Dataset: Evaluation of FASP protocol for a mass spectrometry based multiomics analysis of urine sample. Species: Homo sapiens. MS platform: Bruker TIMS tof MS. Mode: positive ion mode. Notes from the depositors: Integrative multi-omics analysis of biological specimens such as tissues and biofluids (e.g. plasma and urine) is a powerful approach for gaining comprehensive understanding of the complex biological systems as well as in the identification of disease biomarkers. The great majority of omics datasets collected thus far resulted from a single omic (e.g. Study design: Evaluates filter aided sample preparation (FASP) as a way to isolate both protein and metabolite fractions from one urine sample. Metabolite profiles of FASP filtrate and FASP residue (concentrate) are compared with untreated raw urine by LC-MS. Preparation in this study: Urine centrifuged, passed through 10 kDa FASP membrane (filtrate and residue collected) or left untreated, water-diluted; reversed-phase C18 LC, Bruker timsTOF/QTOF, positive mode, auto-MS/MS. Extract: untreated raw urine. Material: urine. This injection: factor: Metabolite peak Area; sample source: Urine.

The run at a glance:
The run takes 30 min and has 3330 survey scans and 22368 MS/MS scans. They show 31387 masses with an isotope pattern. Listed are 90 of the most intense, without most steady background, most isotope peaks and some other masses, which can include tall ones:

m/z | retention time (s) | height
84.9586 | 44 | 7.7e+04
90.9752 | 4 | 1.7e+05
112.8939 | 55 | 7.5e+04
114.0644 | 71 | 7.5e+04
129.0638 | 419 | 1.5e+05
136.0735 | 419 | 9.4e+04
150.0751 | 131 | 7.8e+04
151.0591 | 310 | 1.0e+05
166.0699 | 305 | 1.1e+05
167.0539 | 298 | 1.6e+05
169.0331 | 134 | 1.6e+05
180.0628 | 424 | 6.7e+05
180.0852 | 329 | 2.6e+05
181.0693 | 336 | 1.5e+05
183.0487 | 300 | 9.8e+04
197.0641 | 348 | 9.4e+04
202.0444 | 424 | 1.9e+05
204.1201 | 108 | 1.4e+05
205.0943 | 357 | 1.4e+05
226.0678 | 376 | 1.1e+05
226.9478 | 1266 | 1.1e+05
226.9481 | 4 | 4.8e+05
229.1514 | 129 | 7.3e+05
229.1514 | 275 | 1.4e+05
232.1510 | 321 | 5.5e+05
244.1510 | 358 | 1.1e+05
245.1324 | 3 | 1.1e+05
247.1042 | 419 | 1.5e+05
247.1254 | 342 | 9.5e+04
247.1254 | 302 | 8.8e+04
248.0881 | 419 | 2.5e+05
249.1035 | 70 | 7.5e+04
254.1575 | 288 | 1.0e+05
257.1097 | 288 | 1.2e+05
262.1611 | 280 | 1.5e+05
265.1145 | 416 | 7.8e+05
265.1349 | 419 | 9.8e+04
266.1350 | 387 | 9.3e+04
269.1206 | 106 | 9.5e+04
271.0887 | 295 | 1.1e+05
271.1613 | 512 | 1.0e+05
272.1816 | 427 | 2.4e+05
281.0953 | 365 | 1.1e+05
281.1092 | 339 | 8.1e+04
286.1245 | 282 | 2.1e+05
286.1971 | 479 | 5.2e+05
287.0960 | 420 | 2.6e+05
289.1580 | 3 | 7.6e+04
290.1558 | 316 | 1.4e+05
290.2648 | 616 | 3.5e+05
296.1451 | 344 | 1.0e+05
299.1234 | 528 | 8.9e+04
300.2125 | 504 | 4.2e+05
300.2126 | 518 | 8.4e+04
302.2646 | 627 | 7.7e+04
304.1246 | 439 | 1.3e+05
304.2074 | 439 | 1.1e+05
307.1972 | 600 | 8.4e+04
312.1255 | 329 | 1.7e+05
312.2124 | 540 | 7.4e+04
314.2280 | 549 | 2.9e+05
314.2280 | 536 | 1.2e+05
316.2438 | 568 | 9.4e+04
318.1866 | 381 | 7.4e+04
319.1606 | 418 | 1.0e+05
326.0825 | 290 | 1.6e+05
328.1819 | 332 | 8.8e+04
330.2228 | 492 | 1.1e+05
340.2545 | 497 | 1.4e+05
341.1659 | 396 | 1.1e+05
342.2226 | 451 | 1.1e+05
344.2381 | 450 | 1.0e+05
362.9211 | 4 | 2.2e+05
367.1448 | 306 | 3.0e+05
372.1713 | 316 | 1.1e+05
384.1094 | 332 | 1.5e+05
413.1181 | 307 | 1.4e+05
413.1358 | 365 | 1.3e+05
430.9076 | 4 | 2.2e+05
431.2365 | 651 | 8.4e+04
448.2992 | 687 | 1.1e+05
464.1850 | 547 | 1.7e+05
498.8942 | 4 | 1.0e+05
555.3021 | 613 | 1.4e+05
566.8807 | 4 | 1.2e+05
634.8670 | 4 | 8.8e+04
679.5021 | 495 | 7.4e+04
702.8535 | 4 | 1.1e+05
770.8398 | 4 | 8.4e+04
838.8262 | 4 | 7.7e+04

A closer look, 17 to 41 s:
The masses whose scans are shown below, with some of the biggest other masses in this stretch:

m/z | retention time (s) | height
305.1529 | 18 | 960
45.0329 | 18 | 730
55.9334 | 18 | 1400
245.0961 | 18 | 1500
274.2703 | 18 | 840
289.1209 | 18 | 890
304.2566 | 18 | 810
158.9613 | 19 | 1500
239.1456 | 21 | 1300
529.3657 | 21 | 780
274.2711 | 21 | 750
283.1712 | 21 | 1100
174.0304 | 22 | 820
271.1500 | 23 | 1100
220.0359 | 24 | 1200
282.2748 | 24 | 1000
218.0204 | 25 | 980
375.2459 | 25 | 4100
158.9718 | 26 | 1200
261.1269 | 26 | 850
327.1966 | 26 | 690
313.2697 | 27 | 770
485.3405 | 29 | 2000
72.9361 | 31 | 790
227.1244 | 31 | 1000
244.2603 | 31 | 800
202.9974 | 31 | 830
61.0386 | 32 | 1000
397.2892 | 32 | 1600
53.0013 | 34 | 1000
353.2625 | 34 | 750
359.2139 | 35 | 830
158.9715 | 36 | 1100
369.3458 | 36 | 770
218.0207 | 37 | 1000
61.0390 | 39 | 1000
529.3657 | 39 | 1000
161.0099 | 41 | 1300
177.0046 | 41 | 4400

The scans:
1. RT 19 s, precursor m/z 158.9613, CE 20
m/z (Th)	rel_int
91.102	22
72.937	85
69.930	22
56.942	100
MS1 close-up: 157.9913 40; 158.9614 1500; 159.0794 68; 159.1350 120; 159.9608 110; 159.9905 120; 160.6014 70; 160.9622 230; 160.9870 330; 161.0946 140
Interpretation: Reads as salt cluster ion.

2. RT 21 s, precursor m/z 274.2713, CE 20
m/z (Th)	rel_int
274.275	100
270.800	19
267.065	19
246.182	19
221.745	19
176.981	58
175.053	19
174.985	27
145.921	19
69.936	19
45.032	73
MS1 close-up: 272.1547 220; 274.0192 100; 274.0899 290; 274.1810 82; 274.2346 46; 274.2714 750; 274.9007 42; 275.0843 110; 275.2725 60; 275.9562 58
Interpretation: Best ion formula, uncertain: C16H36NO2+. Another ion of the same compound would help confirm this. Much of the strong signal is not assigned to this ion.

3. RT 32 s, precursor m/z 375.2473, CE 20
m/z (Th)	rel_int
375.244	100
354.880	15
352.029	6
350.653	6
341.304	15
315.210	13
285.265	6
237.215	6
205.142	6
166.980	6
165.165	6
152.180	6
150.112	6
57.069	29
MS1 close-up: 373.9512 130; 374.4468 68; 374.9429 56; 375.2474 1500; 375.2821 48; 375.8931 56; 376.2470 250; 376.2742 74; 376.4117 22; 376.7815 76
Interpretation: Small ions: 165.165 C12H21+, 57.069 C4H9+.

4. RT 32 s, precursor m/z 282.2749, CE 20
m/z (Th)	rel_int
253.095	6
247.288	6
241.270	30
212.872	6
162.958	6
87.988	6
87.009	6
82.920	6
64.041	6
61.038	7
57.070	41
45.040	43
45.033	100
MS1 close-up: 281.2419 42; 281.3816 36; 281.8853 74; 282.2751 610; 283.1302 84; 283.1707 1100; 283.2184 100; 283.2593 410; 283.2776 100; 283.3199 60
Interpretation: Best ion formula, uncertain: C18H36NO+. This scan alone may not settle the call.
Fragment ions:
- 45.033 C2H5O+
- 57.070 C4H9+

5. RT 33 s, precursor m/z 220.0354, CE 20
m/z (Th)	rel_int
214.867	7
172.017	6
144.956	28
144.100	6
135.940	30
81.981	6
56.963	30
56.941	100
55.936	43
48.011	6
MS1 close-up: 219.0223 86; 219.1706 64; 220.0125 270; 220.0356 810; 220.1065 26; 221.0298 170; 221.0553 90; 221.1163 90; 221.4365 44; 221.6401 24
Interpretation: Reads as inorganic or metal-containing ion.

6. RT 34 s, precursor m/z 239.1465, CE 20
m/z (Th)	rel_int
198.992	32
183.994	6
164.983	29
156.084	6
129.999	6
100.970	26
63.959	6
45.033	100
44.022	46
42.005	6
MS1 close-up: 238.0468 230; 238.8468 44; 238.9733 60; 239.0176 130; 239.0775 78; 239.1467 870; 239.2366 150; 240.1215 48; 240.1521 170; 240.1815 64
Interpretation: The ion is C10H23O6+. This scan alone may not settle the call. Much of the strong signal is not assigned to this ion.

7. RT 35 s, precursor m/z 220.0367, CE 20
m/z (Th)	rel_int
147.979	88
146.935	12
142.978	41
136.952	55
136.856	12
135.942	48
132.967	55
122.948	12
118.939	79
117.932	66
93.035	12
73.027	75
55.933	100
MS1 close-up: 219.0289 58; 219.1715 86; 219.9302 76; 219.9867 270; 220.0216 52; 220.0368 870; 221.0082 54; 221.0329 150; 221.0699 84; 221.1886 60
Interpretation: Reads as inorganic or metal-containing ion.

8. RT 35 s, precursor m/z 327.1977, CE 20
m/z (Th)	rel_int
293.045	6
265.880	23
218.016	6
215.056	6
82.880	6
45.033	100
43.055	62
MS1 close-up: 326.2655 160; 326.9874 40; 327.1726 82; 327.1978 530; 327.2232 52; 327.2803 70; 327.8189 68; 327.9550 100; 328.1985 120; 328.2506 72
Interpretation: Small ions: 45.033 C2H5O+, 43.055 C3H7+. Tentative formulas, best first: C14H31O8+ 0.25.

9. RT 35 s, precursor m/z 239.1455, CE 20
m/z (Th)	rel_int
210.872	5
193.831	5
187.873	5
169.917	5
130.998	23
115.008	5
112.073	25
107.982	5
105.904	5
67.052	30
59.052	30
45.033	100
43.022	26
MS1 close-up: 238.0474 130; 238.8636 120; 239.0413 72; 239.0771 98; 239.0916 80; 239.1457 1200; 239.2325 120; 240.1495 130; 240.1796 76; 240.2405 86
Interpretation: The ion is C10H23O6+. This scan alone may not settle the call.

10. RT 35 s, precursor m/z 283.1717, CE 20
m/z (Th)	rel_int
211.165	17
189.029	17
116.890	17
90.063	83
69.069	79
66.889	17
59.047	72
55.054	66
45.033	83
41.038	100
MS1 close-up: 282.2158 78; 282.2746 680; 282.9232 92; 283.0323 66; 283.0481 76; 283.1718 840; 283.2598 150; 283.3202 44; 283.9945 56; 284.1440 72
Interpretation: Likely formula C12H26O7 ([M+H]+, ion C12H27O7+). This scan alone may not settle the call.
Structure candidates for C12H26O7 [M+H]+, most likely first:
- 0.18 Hexaethylene glycol, OCCOCCOCCOCCOCCOCCO
- 0.08 OCCOCC(CCO)(COCCO)COCCO
- 0.74 not listed
Fragment ions:
- 41.038 C3H5+
- 45.033 C2H5O+
- 55.054 C4H7+
- 59.047 C3H7O+
- 69.069 C5H9+

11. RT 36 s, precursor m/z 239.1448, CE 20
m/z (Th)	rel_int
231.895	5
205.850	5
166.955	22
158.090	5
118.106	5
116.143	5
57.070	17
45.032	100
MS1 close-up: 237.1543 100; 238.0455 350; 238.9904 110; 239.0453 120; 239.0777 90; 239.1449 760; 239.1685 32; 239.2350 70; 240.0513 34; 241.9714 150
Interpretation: Likely formula C10H22O6 ([M+H]+, ion C10H23O6+). Class: Organooxygen compounds. This scan alone may not settle the call.
Structure candidates for C10H22O6 [M+H]+, most likely first:
- 0.26 pentaethylene glycol, OCCOCCOCCOCCOCCO
- 0.74 not listed
Fragment ions:
- 45.032 C2H5O+ loss of C8H18O5
- 57.070 C4H9+ loss of C6H14O6

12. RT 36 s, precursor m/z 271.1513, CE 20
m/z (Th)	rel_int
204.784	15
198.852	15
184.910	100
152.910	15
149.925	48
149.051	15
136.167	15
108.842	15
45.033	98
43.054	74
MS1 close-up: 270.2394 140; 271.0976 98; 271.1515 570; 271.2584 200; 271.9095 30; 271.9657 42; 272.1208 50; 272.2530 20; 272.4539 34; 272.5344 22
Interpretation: Small ions: 45.033 C2H5O+, 43.054 C3H7+.

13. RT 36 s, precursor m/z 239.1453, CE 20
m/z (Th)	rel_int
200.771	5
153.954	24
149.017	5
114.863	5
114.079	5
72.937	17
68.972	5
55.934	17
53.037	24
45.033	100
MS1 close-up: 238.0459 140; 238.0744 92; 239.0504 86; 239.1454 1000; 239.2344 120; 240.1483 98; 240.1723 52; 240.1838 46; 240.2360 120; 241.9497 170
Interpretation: Likely formula C10H22O6 ([M+H]+, ion C10H23O6+). Class: Organooxygen compounds. This scan alone may not settle the call.
Structure candidates for C10H22O6 [M+H]+, most likely first:
- 0.26 pentaethylene glycol, OCCOCCOCCOCCOCCO
- 0.74 not listed
Fragment ions:
- 45.033 C2H5O+ loss of C8H18O5
- 53.037 C4H5+

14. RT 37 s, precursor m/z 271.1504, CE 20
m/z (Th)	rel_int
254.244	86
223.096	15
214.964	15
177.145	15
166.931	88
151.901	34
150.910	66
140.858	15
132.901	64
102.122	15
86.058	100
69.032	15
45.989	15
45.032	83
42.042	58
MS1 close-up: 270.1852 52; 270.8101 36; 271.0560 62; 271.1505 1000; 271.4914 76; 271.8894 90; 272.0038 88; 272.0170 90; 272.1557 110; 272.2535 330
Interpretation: Small ions: 86.058 C4H8NO+, 45.032 C2H5O+.

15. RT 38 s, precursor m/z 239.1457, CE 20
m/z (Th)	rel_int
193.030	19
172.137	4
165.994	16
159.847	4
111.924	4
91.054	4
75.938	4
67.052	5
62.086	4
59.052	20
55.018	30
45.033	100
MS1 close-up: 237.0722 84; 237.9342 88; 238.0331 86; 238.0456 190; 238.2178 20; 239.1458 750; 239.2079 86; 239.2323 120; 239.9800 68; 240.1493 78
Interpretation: Likely formula C10H22O6 ([M+H]+, ion C10H23O6+). Class: Organooxygen compounds. This scan alone may not settle the call.
Structure candidates for C10H22O6 [M+H]+, most likely first:
- 0.26 pentaethylene glycol, OCCOCCOCCOCCOCCO
- 0.74 not listed
Fragment ions:
- 45.033 C2H5O+ loss of C8H18O5
- 55.018 C3H3O+
- 67.052 C5H7+

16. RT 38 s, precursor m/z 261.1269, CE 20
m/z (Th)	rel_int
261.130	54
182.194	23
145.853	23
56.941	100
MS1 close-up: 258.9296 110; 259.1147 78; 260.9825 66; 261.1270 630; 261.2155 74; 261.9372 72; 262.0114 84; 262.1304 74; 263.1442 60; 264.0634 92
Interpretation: Best ion formula, uncertain: C10H22NaO6+. Another ion of the same compound would help confirm this. Much of the strong signal is not assigned to this ion.

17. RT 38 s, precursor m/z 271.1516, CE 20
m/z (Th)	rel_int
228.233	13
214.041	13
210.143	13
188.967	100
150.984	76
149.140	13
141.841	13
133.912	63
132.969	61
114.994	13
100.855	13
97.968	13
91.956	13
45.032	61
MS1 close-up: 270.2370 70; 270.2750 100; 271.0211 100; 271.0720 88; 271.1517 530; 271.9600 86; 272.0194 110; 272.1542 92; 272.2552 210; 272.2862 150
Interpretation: Small ions: 149.140 C5H17N4O+, 45.032 C2H5O+.

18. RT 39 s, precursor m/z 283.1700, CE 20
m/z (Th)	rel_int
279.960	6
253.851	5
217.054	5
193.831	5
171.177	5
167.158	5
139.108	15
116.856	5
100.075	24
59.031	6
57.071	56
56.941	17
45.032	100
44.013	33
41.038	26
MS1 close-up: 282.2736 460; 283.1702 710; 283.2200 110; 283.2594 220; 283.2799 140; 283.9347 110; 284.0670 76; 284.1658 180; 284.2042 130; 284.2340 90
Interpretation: Small ions: 57.071 C4H9+, 45.032 C2H5O+, 41.038 C3H5+.

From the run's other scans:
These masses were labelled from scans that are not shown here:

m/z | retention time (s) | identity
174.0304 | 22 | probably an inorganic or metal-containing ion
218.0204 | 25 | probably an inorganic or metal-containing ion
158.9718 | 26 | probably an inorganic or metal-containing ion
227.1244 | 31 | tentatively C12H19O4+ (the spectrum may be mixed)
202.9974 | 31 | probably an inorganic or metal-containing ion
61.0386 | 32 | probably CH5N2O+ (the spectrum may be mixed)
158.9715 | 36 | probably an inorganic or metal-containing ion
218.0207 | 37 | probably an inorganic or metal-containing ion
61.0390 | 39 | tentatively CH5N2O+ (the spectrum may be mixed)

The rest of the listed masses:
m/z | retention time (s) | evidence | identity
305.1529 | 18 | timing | probably [M+Na]+ of the molecule that gives 283.1712 (C12H26O7)
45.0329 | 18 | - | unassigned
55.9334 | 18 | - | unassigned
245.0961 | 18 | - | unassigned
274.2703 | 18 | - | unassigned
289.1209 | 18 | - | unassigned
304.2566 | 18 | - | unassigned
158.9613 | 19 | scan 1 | probably a salt cluster ion
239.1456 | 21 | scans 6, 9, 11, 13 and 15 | probably C10H22O6 [M+H]+
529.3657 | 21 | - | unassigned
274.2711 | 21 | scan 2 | tentatively C16H36NO2+ (the spectrum may be mixed)
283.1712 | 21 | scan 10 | probably C12H26O7 [M+H]+
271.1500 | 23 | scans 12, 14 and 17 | unassigned
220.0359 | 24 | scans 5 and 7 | probably an inorganic or metal-containing ion
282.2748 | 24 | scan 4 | tentatively C18H36NO+
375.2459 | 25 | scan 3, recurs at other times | unassigned (perhaps background, or a peak's tail)
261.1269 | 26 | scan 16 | tentatively C10H22NaO6+ (the spectrum may be mixed)
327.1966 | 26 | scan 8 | unassigned
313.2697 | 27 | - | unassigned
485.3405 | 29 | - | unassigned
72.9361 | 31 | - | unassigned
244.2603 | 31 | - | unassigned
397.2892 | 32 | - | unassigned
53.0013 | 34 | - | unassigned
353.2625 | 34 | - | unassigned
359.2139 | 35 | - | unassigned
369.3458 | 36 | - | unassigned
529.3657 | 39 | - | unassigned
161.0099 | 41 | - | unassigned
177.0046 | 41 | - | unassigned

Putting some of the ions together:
- At 21 s, 2 masses probably come from one molecule, C12H26O7: 283.1712 [M+H]+ and 305.1529 [M+Na]+.